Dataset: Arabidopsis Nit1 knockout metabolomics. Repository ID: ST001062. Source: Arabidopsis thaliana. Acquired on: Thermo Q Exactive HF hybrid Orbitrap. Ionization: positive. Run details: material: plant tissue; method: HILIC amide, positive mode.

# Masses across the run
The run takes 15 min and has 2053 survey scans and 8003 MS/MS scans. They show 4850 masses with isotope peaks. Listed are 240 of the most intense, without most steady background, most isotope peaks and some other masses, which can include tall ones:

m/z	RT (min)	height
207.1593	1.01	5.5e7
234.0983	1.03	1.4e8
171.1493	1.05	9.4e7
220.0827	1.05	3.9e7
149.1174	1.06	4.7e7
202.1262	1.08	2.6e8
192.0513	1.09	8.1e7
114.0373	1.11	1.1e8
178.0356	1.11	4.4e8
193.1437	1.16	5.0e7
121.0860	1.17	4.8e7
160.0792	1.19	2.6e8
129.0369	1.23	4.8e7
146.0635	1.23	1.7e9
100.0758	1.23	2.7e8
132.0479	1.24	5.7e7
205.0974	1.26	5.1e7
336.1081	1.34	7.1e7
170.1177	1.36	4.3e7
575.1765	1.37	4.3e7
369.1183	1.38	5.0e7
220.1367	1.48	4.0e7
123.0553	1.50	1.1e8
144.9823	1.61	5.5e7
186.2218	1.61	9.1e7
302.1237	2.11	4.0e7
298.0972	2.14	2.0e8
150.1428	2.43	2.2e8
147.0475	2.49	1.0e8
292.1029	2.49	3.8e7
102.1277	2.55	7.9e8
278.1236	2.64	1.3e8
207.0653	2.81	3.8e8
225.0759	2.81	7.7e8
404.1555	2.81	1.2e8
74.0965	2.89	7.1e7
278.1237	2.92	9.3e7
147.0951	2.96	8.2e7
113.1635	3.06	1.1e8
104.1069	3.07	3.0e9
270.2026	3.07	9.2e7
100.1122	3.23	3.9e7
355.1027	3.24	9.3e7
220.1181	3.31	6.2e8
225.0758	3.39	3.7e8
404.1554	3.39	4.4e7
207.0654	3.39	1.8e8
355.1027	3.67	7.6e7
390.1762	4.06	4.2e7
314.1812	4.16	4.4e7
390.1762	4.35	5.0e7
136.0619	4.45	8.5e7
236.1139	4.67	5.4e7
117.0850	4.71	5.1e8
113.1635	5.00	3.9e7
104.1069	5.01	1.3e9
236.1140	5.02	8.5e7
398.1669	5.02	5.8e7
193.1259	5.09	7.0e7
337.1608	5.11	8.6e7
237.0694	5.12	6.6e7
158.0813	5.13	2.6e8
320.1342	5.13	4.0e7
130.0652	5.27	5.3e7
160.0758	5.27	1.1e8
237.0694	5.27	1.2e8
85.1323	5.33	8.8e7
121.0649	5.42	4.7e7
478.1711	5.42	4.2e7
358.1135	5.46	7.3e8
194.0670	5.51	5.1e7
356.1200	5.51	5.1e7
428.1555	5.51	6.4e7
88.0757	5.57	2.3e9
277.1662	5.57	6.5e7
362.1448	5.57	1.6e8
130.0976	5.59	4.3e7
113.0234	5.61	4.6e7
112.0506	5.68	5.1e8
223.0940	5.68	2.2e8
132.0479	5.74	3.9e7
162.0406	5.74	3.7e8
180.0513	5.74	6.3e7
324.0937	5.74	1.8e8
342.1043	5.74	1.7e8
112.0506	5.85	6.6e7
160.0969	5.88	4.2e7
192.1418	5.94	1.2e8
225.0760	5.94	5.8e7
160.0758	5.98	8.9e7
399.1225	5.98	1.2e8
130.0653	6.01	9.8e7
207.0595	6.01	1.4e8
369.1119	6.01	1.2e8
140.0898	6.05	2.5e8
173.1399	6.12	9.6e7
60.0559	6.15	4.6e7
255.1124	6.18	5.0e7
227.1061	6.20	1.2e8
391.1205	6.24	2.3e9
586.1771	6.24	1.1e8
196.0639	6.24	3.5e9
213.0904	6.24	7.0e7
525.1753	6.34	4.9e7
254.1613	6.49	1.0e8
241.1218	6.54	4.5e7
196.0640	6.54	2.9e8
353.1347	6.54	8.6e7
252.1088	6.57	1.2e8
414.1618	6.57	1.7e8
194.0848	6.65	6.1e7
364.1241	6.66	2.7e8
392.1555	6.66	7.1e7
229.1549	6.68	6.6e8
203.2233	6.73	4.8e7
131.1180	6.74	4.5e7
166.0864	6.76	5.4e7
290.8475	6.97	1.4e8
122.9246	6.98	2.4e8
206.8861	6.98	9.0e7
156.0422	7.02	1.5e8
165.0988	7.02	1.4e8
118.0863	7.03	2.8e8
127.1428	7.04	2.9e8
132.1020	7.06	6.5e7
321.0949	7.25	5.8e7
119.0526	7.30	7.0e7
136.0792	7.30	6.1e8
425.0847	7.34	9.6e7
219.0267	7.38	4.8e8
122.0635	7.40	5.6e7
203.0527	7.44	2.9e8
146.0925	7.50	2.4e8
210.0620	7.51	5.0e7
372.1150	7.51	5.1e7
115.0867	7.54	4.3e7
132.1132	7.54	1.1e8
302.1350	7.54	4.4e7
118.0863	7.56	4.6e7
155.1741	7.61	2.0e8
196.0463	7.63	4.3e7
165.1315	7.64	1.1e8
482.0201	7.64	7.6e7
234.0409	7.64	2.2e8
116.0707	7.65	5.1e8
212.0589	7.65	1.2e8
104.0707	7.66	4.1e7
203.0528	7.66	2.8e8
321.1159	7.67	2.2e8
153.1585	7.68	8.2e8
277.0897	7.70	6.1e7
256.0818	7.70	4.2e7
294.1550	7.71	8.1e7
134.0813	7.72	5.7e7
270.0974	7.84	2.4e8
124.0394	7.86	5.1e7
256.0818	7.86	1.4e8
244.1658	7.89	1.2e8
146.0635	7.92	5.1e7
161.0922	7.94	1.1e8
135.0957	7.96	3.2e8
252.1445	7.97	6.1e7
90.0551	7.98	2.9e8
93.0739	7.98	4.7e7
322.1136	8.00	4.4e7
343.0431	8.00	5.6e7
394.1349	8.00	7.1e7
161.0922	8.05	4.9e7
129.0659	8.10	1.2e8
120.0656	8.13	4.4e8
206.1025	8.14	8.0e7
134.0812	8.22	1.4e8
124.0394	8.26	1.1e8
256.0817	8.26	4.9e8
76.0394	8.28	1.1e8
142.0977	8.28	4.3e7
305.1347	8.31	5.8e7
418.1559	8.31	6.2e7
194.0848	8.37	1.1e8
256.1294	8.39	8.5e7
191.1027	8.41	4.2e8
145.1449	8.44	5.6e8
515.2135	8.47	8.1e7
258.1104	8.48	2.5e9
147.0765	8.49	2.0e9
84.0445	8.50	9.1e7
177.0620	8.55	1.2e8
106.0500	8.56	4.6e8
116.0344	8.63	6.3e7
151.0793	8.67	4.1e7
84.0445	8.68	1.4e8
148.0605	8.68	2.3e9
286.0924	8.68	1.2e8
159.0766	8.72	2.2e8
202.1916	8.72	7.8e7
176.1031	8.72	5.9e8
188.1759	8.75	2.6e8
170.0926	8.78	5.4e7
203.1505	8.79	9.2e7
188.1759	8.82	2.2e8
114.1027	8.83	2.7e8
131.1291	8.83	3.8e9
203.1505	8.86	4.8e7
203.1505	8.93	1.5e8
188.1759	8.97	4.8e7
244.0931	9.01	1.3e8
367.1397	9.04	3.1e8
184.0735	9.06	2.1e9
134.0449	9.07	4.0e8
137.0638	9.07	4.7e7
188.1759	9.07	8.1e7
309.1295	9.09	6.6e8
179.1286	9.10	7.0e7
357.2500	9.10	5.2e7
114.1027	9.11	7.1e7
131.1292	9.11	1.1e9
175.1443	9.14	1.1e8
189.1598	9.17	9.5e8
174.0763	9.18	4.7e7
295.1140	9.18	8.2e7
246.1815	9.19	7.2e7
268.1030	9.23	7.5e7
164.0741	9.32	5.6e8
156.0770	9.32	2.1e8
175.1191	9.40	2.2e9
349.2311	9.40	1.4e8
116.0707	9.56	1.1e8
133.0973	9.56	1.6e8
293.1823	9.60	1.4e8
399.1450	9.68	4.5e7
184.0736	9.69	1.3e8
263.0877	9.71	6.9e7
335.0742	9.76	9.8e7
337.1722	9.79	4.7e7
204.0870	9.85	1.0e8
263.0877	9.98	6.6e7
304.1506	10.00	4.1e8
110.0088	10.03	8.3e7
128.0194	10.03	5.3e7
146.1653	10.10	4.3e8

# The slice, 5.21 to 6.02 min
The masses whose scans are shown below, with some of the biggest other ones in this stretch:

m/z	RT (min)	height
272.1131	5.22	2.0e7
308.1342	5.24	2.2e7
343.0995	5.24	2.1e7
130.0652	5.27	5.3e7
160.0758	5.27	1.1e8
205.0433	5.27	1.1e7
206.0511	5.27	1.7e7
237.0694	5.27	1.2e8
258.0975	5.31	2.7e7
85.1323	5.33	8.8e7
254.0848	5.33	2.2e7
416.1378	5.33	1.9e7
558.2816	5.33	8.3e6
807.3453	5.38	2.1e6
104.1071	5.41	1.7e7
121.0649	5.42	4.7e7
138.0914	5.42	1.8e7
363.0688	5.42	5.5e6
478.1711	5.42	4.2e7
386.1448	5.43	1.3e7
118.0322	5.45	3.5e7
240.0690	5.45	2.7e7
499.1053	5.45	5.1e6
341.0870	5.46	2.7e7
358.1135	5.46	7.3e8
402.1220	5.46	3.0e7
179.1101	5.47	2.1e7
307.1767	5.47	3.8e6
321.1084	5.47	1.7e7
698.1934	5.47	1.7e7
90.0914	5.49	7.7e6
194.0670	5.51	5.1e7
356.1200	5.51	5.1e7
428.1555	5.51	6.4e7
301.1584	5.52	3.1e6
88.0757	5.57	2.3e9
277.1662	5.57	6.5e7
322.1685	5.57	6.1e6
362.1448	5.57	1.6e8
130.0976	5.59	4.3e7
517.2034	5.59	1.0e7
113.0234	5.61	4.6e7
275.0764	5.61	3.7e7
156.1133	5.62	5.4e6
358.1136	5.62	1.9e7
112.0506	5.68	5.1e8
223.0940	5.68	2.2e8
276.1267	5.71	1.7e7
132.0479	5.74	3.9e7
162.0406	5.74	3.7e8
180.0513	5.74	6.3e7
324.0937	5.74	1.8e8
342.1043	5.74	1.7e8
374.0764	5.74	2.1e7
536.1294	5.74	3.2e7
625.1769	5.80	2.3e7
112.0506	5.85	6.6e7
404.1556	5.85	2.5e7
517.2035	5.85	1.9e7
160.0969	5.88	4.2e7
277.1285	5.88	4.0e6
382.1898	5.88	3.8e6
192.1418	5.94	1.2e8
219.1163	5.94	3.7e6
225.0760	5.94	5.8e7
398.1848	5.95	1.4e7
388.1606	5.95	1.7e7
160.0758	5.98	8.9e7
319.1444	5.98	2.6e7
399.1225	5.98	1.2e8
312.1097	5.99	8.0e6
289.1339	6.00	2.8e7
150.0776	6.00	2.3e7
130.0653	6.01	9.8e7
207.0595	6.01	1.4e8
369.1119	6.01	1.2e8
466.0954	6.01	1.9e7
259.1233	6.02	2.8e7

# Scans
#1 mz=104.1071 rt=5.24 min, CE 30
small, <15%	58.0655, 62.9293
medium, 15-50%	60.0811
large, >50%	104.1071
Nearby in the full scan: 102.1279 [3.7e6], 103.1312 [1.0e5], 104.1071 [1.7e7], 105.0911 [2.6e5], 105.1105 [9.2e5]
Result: Best structure, with high confidence: Choline, C[N+](C)(C)CCO (C5H14NO, [M]+). Class: Organonitrogen compounds.
Peak formulas, by exact mass:
104.1071 precursor
60.0811 C3H10N+ protonated trimethylamine
58.0655 C3H8N+ dimethyliminium
Ranked candidates for C5H14NO [M]+:
Choline, C[N+](C)(C)CCO: 93%
something else: 7%

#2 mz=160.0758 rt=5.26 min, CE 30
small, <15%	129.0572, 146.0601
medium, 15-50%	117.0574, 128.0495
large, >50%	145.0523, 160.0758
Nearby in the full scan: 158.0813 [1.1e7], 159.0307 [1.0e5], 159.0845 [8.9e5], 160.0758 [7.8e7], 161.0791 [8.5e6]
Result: Composition C10H10NO+; not identified further. Possibly formed in the source.
Peak formulas, by exact mass:
160.0758 precursor
146.0601 C9H8NO+
145.0523 C9H7NO+•
128.0495 C9H6N+
117.0574 C8H7N+•

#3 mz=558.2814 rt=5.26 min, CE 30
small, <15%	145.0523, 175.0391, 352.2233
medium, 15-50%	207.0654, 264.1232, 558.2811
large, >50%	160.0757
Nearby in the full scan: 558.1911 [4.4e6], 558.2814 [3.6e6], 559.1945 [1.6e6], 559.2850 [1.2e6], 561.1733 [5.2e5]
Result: Tentative formulas, best first: C29H40N3O8+, score 0.58. The first would be C29H39N3O8 as [M+H]+. Under C29H40N3O8+: assigned ions: 352.2233 C18H30N3O4+, 264.1232 C14H18NO4+, 207.0654 C11H11O4+, 175.0391 C10H7O3+, 160.0757 C10H10NO+. The spectrum may be mixed.

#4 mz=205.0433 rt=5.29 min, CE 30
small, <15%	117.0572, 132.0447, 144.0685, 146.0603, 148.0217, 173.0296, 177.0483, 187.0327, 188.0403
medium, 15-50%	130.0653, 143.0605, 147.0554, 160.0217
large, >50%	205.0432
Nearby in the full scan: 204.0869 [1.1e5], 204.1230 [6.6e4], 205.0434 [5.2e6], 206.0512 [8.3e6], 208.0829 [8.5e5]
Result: Composition C10H9N2OS+; not identified further.
Peak formulas, by exact mass:
205.0432 precursor
188.0403 C10H8N2S+•
187.0327 C10H7N2S+
177.0483 C9H9N2S+
160.0217 C9H6NS+
148.0217 C8H6NS+
147.0554 C8H7N2O+
146.0603 C9H8NO+
144.0685 C9H8N2+•
143.0605 C9H7N2+
132.0447 C8H6NO+
130.0653 C9H8N+

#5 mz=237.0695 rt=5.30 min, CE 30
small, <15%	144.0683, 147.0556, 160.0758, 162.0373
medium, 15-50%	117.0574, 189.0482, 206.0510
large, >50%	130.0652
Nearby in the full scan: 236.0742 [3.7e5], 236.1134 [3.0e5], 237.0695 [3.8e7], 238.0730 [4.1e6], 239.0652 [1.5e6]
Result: Composition C11H13N2O2S+; not identified further.
Peak formulas, by exact mass:
206.0510 C10H10N2OS+•
189.0482 C10H9N2S+
162.0373 C9H8NS+
160.0758 C10H10NO+
147.0556 C8H7N2O+
130.0652 C9H8N+
117.0574 C8H7N+•

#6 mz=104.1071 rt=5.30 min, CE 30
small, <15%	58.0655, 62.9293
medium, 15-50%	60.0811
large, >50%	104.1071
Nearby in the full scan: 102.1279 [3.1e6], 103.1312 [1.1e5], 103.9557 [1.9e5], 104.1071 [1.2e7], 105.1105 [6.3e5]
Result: Composition C5H14NO+; not identified further. Possibly formed in the source.
Peak formulas, by exact mass:
104.1071 precursor
60.0811 C3H10N+
58.0655 C3H8N+

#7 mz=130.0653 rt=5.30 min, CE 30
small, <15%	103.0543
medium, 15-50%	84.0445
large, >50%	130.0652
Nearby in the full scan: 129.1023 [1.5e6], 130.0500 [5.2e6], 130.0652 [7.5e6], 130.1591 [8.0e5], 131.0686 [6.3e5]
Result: Appears at about the same time as scan 5, which has this ion among its fragments, so it may be a piece broken off in the ion source. Without that clue: Composition C9H8N+; not identified further. This scan alone may not settle the call.

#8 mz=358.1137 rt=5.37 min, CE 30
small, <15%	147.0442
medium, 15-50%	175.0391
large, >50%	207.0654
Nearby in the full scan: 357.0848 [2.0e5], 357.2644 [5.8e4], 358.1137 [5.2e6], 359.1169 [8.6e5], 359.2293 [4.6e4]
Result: Tentatively Sinapoyl malate, COc1cc(C=CC(=O)OC(CC(=O)O)C(=O)O)cc(OC)c1O (C15H16O9, [M+NH4]+). Class: Cinnamic acids and derivatives.
Peak formulas, by exact mass:
207.0654 C11H11O4+
175.0391 C10H7O3+
147.0442 C9H7O2+
Ranked candidates for C15H16O9 [M+NH4]+:
Sinapoyl malate, COc1cc(C=CC(=O)OC(CC(=O)O)C(=O)O)cc(OC)c1O: 55%
something else: 45%

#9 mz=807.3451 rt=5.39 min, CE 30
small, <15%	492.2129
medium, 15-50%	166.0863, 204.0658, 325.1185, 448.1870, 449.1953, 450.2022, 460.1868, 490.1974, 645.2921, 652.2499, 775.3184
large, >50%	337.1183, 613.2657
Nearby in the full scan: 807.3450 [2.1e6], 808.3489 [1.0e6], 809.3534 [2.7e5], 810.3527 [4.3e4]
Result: C41H51N4O13+; most likely C41H50N4O13 as [M+H]+. No structure assigned.
Peak formulas, by exact mass:
775.3184 C40H47N4O12+
652.2499 C33H38N3O11+
645.2921 C35H41N4O8+
492.2129 C27H30N3O6+
490.1974 C27H28N3O6+
460.1868 C26H26N3O5+
450.2022 C25H28N3O5+
448.1870 C25H26N3O5+
337.1183 C19H17N2O4+
325.1185 C18H17N2O4+
204.0658 C11H10NO3+
166.0863 C9H12NO2+
Ranked candidates for C41H50N4O13 [M+H]+:
C=CC1=C(C)C(Cc2[nH]c(C3c4[nH]c(Cc5[nH]c(C=O)c(C)c5CCOC5OC(CO)C(O)C(O)C5O)c(C)c4C(=O)C3C(=O)OC)c(CCC(=O)O)c2C)NC1=O: 48%
something else: 52%

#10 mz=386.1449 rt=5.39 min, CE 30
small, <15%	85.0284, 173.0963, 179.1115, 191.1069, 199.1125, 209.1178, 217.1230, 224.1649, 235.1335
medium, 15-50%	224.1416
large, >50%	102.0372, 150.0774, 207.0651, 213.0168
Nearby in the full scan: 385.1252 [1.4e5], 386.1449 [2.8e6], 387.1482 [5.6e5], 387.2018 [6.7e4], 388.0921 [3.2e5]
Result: Composition C17H24NO9+; not identified further. This scan alone may not settle the call.

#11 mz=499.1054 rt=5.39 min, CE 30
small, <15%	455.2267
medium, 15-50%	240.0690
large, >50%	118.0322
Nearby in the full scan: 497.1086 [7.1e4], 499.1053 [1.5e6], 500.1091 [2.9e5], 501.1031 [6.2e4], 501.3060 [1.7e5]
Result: Tentatively Glucomalcomiin, O=C(OCCCC(=NOS(=O)(=O)O)SC1OC(CO)C(O)C(O)C1O)c1ccccc1 (C17H23NO11S2, [M+NH4]+).
Peak formulas, by exact mass:
240.0690 C11H14NO3S+
118.0322 C4H8NOS+
Ranked candidates for C17H23NO11S2 [M+NH4]+:
Glucomalcomiin, O=C(OCCCC(=NOS(=O)(=O)O)SC1OC(CO)C(O)C(O)C1O)c1ccccc1: 64%
O=C(OCCCC(SC1OC(CO)C(O)C(O)C1O)=[N+]([O-])S(=O)(=O)O)c1ccccc1: 5%
2-Benzoyloxy-1-methylethyl glucosinolate, CC(COC(=O)c1ccccc1)C(=NOS(=O)(=O)O)SC1OC(CO)C(O)C(O)C1O: 4%
O=C(OCCCC(=NOS(=O)(=O)O)SC1OC(O)C(O)C(O)C1CO)c1ccccc1: 4%
something else: 23%

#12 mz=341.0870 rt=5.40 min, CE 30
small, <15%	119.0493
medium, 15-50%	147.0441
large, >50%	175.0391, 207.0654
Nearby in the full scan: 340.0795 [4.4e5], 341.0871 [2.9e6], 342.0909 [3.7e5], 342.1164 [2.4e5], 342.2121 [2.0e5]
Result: Comes out with scan 8, and together they fit one molecule, C15H16O9, as [M+NH4]+ there and [M+H]+ here. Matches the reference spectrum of Sinapoyl malate. Formula C15H16O9, ion [M+H]+, structure COc1cc(C=CC(=O)OC(CC(=O)O)C(=O)O)cc(OC)c1O.
Peak formulas, by exact mass:
207.0654 C11H11O4+
175.0391 C10H7O3+
147.0441 C9H7O2+ coumaroyl acylium
119.0493 C8H7O+

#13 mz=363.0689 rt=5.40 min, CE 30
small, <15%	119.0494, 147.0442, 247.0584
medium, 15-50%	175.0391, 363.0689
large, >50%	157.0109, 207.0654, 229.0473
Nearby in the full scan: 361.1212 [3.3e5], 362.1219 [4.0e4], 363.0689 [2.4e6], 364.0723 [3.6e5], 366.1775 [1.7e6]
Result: [M+Na]+ of C15H16O9, probably Sinapoyl malate, COc1cc(C=CC(=O)OC(CC(=O)O)C(=O)O)cc(OC)c1O.
Peak formulas, by exact mass:
363.0689 precursor
247.0584 C11H12NaO5+
229.0473 C11H10NaO4+
207.0654 C11H11O4+
175.0391 C10H7O3+
157.0109 C4H6NaO5+
147.0442 C9H7O2+ coumaroyl acylium
119.0494 C8H7O+
Ranked candidates for C15H16O9 [M+Na]+:
Sinapoyl malate, COc1cc(C=CC(=O)OC(CC(=O)O)C(=O)O)cc(OC)c1O: 83%
something else: 17%

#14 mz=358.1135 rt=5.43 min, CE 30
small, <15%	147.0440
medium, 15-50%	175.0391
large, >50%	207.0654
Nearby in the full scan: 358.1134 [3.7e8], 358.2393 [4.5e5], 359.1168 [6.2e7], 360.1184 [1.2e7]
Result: Comes out with scan 12, and together they fit one molecule, C15H16O9, as [M+H]+ there and [M+NH4]+ here. Tentatively Sinapoyl malate, COc1cc(C=CC(=O)OC(CC(=O)O)C(=O)O)cc(OC)c1O (C15H16O9, [M+NH4]+). Class: Cinnamic acids and derivatives.
Peak formulas, by exact mass:
207.0654 C11H11O4+
175.0391 C10H7O3+
147.0440 C9H7O2+
Ranked candidates for C15H16O9 [M+NH4]+:
Sinapoyl malate, COc1cc(C=CC(=O)OC(CC(=O)O)C(=O)O)cc(OC)c1O: 55%
something else: 45%

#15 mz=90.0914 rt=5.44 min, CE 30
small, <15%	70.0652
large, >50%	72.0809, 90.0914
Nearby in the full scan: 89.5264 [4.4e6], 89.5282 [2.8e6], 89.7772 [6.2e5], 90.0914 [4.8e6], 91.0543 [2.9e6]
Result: [M+H]+ of C4H11NO, probably Dimethylethanolamine, CN(C)CCO.
Peak formulas, by exact mass:
90.0914 precursor
72.0809 C4H10N+
Ranked candidates for C4H11NO [M+H]+:
Dimethylethanolamine, CN(C)CCO: 77%
something else: 23%

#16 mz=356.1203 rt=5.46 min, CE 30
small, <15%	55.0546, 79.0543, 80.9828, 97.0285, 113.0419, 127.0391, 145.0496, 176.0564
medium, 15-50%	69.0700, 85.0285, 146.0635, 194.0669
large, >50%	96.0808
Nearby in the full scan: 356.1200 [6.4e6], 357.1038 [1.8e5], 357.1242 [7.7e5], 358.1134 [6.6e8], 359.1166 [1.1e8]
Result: [M+H]+ of C13H25NO6S2, probably 5-Methylthiopentyldesulfoglucosinolate, CSCCCCCC(=NO)SC1OC(CO)C(O)C(O)C1O.
Peak formulas, by exact mass:
194.0669 C7H16NOS2+
176.0564 C7H14NS2+
146.0635 C6H12NOS+
145.0496 C6H9O4+
127.0391 C6H7O3+
113.0419 C6H9S+
97.0285 C5H5O2+
96.0808 C6H10N+
85.0285 C4H5O2+
79.0543 C6H7+
69.0700 C5H9+
55.0546 C4H7+
Ranked candidates for C13H25NO6S2 [M+H]+:
5-Methylthiopentyldesulfoglucosinolate, CSCCCCCC(=NO)SC1OC(CO)C(O)C(O)C1O: 70%
C[S+]([O-])CCCCCC(=N)SC1OC(CO)C(O)C(O)C1O: 4%
something else: 26%

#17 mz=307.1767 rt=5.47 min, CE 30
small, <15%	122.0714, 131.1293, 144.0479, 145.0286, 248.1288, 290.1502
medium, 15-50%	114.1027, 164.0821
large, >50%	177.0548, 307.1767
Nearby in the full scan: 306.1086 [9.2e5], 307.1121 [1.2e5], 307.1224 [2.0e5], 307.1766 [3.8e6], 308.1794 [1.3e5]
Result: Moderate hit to Feruloyl agmatine, COc1cc(C=CC(=O)NCCCCN=C(N)N)ccc1O; C15H22N4O3 as [M+H]+. The formula is firmer than the structure.
Peak formulas, by exact mass:
307.1767 precursor
177.0548 C10H9O3+
145.0286 C9H5O2+
131.1293 C5H15N4+
114.1027 C5H12N3+

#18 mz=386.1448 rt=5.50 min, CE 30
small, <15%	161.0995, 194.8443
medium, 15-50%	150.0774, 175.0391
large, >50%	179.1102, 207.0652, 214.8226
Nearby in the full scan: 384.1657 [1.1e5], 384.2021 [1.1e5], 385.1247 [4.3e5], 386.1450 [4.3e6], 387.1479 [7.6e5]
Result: Composition C17H24NO9+; not identified further. This scan alone may not settle the call. Much of the strong signal is not assigned to this ion.

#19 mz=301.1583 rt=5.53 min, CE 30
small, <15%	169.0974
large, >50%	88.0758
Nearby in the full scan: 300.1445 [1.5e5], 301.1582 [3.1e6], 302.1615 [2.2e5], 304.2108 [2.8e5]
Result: Tentative formulas, best first: C14H25N2O3S+, score 0.87. The first would be C14H24N2O3S as [M+H]+. Under C14H25N2O3S+: peaks explained: 169.0974 C8H13N2O2+, 88.0758 C4H10NO+.

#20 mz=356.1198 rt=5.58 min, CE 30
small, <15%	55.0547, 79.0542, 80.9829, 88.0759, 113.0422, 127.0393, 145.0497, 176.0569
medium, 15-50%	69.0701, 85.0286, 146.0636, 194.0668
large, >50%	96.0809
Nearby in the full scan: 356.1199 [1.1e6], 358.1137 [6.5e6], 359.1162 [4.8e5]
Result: [M+H]+ of C13H25NO6S2, probably 5-Methylthiopentyldesulfoglucosinolate, CSCCCCCC(=NO)SC1OC(CO)C(O)C(O)C1O.
Peak formulas, by exact mass:
194.0668 C7H16NOS2+
176.0569 C7H14NS2+
146.0636 C6H12NOS+
145.0497 C6H9O4+
127.0393 C6H7O3+
113.0422 C6H9S+
96.0809 C6H10N+
88.0759 C4H10NO+
85.0286 C4H5O2+
79.0542 C6H7+
69.0701 C5H9+
55.0547 C4H7+
Ranked candidates for C13H25NO6S2 [M+H]+:
5-Methylthiopentyldesulfoglucosinolate, CSCCCCCC(=NO)SC1OC(CO)C(O)C(O)C1O: 70%
C[S+]([O-])CCCCCC(=N)SC1OC(CO)C(O)C(O)C1O: 4%
something else: 26%

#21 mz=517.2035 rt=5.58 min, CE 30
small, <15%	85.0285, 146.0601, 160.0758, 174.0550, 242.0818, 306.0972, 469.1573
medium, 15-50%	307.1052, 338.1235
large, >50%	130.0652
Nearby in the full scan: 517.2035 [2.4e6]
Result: [M+NH4]+ of C22H29NO12; a weak lead is O=C(O)Cc1cn(C2OC(CO)C(O)C(O)C2OC2OC(CO)C(O)C(O)C2O)c2ccccc12 or something close to it.
Peak formulas, by exact mass:
338.1235 C16H20NO7+
307.1052 C15H17NO6+•
306.0972 C15H16NO6+
242.0818 C14H12NO3+
174.0550 C10H8NO2+
160.0758 C10H10NO+
146.0601 C9H8NO+
130.0652 C9H8N+
85.0285 C4H5O2+

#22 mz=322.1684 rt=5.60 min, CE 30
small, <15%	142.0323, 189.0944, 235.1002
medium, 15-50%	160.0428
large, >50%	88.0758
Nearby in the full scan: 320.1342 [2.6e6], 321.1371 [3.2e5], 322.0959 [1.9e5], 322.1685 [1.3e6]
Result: Tentative formulas, best first: C14H28NO5S+, score 0.87. The first would be C14H27NO5S as [M+H]+. Under C14H28NO5S+: assigned ions: 235.1002 C10H19O4S+, 189.0944 C9H17O2S+, 160.0428 C6H10NO2S+, 142.0323 C6H8NOS+, 88.0758 C4H10NO+.

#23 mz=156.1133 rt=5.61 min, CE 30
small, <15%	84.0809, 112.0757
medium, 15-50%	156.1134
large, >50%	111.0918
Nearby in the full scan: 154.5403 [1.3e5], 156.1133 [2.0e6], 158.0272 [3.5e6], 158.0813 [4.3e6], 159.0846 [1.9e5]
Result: C7H14N3O+; most likely C7H13N3O as [M+H]+. No structure assigned.
Peak formulas, by exact mass:
156.1134 precursor
112.0757 C6H10NO+
111.0918 C6H11N2+
84.0809 C5H10N+

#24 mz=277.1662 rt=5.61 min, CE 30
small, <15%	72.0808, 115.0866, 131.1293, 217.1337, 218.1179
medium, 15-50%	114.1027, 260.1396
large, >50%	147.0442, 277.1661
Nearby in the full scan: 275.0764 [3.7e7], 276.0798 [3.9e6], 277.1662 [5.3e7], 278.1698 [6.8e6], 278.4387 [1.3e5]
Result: C14H20N4O2, [M+H]+: Coumaroyl agmatine or an isomer (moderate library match). NC(N)=NCCCCNC(=O)C=Cc1ccc(O)cc1.
Peak formulas, by exact mass:
277.1661 precursor
260.1396 C14H18N3O2+
218.1179 C13H16NO2+
217.1337 C13H17N2O+
147.0442 C9H7O2+
131.1293 C5H15N4+
115.0866 C5H11N2O+
114.1027 C5H12N3+
72.0808 C4H10N+

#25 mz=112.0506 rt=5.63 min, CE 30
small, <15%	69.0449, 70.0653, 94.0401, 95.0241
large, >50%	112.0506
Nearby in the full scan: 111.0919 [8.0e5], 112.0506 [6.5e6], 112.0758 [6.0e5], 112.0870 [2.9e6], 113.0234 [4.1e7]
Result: [M+H]+ of C4H5N3O, probably Cytosine, N=c1ccnc(O)[nH]1. Class: Diazines.
Peak formulas, by exact mass:
112.0506 precursor
95.0241 C4H3N2O+
94.0401 C4H4N3+
69.0449 C3H5N2+
Ranked candidates for C4H5N3O [M+H]+:
Cytosine, N=c1ccnc(O)[nH]1: 82%
something else: 18%

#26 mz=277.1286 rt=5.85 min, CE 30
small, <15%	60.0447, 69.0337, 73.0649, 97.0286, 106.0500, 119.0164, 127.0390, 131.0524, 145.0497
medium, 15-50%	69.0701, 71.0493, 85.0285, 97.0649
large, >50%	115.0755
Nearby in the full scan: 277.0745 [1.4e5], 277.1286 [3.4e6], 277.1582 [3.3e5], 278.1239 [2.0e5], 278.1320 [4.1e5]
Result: Composition C12H21O7+; not identified further.
Peak formulas, by exact mass:
145.0497 C6H9O4+
127.0390 C6H7O3+
115.0755 C6H11O2+
97.0649 C6H9O+
97.0286 C5H5O2+
85.0285 C4H5O2+
73.0649 C4H9O+
71.0493 C4H7O+
69.0701 C5H9+
69.0337 C4H5O+

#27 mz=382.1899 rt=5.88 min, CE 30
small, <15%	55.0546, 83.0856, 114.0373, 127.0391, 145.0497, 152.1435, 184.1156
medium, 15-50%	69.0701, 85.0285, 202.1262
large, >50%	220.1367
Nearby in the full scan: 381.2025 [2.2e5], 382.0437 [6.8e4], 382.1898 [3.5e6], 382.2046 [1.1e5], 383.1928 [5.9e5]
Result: C16H32NO7S+; most likely C16H31NO7S as [M+H]+. No structure assigned.
Peak formulas, by exact mass:
220.1367 C10H22NO2S+
202.1262 C10H20NOS+
184.1156 C10H18NS+
152.1435 C10H18N+
145.0497 C6H9O4+
127.0391 C6H7O3+
114.0373 C5H8NS+
85.0285 C4H5O2+
83.0856 C6H11+
69.0701 C5H9+
55.0546 C4H7+

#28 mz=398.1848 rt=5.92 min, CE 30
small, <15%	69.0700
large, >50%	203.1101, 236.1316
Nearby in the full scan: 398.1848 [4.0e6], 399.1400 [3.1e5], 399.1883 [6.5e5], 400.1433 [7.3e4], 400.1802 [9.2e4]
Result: Ion formula probably C16H32NO8S+.
Peak formulas, by exact mass:
236.1316 C10H22NO3S+
203.1101 C10H19O2S+
69.0700 C5H9+

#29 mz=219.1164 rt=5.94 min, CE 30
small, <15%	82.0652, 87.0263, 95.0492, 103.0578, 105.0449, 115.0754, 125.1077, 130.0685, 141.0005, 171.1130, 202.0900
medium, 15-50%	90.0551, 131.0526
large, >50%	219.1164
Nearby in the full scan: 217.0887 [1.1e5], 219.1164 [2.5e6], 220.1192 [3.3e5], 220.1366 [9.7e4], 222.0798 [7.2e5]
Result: C9H19N2O2S+; most likely C9H18N2O2S as [M+H]+. No structure assigned. Class: Carboxylic acids and derivatives.
Peak formulas, by exact mass:
219.1164 precursor
202.0900 C9H16NO2S+
171.1130 C8H15N2O2+
131.0526 C6H11OS+
130.0685 C6H12NS+
125.1077 C7H13N2+
115.0754 C6H11O2+
105.0449 C6H5N2+
103.0578 C5H11S+
95.0492 C6H7O+
90.0551 C3H8NO2+
87.0263 C4H7S+
82.0652 C5H8N+

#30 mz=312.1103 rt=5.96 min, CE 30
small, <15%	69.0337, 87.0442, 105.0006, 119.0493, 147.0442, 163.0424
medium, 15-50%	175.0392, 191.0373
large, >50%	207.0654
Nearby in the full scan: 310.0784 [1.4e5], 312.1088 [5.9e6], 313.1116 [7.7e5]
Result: Ion formula probably C11H22NO7S+.
Peak formulas, by exact mass:
207.0654 C11H11O4+
191.0373 C7H11O4S+
175.0392 C10H7O3+
163.0424 C6H11O3S+
147.0442 C9H7O2+
119.0493 C8H7O+
105.0006 C3H5O2S+
87.0442 C4H7O2+
69.0337 C4H5O+

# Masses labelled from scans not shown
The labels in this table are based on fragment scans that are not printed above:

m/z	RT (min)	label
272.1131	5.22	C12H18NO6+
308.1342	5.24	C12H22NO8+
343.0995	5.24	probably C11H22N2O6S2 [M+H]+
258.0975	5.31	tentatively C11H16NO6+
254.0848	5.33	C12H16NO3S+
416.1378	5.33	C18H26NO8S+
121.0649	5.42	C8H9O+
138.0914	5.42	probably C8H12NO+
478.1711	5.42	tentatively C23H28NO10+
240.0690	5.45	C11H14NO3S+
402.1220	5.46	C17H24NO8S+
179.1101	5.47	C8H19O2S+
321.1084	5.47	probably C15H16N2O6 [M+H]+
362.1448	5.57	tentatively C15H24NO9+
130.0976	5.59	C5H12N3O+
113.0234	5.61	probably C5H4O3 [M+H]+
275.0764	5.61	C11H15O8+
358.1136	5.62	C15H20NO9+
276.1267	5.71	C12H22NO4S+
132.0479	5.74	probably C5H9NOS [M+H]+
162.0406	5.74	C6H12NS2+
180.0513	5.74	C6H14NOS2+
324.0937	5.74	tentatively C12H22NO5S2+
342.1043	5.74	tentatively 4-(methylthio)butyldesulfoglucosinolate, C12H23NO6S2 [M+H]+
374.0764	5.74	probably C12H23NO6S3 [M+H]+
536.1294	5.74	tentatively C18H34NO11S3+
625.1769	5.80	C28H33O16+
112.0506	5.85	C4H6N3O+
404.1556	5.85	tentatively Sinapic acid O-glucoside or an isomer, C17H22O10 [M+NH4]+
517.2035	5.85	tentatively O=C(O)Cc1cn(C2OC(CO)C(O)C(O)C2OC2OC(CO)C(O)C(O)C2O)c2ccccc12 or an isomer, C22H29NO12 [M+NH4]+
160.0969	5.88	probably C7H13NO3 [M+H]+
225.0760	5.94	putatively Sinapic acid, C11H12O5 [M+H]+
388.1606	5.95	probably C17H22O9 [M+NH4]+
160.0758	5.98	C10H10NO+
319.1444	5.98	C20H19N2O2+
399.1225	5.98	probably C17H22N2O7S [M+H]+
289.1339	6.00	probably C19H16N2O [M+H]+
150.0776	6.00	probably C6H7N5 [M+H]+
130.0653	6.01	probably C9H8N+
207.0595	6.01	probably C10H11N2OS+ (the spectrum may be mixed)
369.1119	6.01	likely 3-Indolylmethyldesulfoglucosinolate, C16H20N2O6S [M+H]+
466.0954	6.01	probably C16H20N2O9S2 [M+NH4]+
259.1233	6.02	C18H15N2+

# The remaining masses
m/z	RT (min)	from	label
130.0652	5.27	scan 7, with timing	C9H8N+, probably an in-source fragment of the molecule that gives 237.0694 (C11H13N2O2S+)
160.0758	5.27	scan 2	C10H10NO+
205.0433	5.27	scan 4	C10H9N2OS+
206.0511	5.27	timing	probably an in-source fragment of the molecule that gives 237.0694 (C11H13N2O2S+)
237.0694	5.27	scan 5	C11H13N2O2S+
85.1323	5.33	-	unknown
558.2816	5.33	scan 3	unknown
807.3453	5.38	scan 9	probably C41H50N4O13 [M+H]+
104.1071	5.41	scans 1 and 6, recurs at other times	Choline, C5H14NO [M]+ (perhaps background, or a peak's tail)
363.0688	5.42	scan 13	likely Sinapoyl malate, C15H16O9 [M+Na]+
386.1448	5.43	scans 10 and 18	probably C17H24NO9+
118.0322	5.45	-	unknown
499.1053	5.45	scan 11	tentatively Glucomalcomiin, C17H23NO11S2 [M+NH4]+
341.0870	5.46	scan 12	putatively Sinapoyl malate, C15H16O9 [M+H]+
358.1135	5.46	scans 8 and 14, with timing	probably [M+NH4]+ of the molecule that gives 341.0870 (putatively Sinapoyl malate)
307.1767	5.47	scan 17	tentatively Feruloyl agmatine or an isomer, C15H22N4O3 [M+H]+
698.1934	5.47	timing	probably [2M+NH4]+ of the molecule that gives 341.0870 (putatively Sinapoyl malate)
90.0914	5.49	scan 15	likely Dimethylethanolamine, C4H11NO [M+H]+
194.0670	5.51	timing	probably an in-source fragment of the molecule that gives 356.1200 (likely 5-Methylthiopentyldesulfoglucosinolate)
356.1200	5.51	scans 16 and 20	likely 5-Methylthiopentyldesulfoglucosinolate, C13H25NO6S2 [M+H]+
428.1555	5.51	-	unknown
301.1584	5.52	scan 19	unknown
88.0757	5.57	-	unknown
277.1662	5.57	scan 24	tentatively Coumaroyl agmatine or an isomer, C14H20N4O2 [M+H]+
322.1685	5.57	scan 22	unknown
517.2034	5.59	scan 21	tentatively O=C(O)Cc1cn(C2OC(CO)C(O)C(O)C2OC2OC(CO)C(O)C(O)C2O)c2ccccc12 or an isomer, C22H29NO12 [M+NH4]+
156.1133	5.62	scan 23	probably C7H13N3O [M+H]+
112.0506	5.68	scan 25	likely Cytosine, C4H5N3O [M+H]+
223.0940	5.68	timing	probably [2M+H]+ of the molecule that gives 112.0506 (likely Cytosine)
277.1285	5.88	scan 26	C12H21O7+
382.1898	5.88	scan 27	probably C16H31NO7S [M+H]+
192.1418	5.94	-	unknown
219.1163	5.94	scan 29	probably C9H18N2O2S [M+H]+
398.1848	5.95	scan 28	tentatively C16H32NO8S+
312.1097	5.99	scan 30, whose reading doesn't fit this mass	unknown

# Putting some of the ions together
- At 5.46 min, 3 masses probably come from one molecule, putatively Sinapoyl malate (C15H16O9): 341.0870 [M+H]+, 358.1135 [M+NH4]+ and 698.1934 [2M+NH4]+.
- At 5.51 min, 2 masses probably come from one molecule, likely 5-Methylthiopentyldesulfoglucosinolate (C13H25NO6S2): 356.1200 [M+H]+ and 194.0670 fragment.
- At 5.68 min, 2 masses probably come from one molecule, likely Cytosine (C4H5N3O): 112.0506 [M+H]+ and 223.0940 [2M+H]+.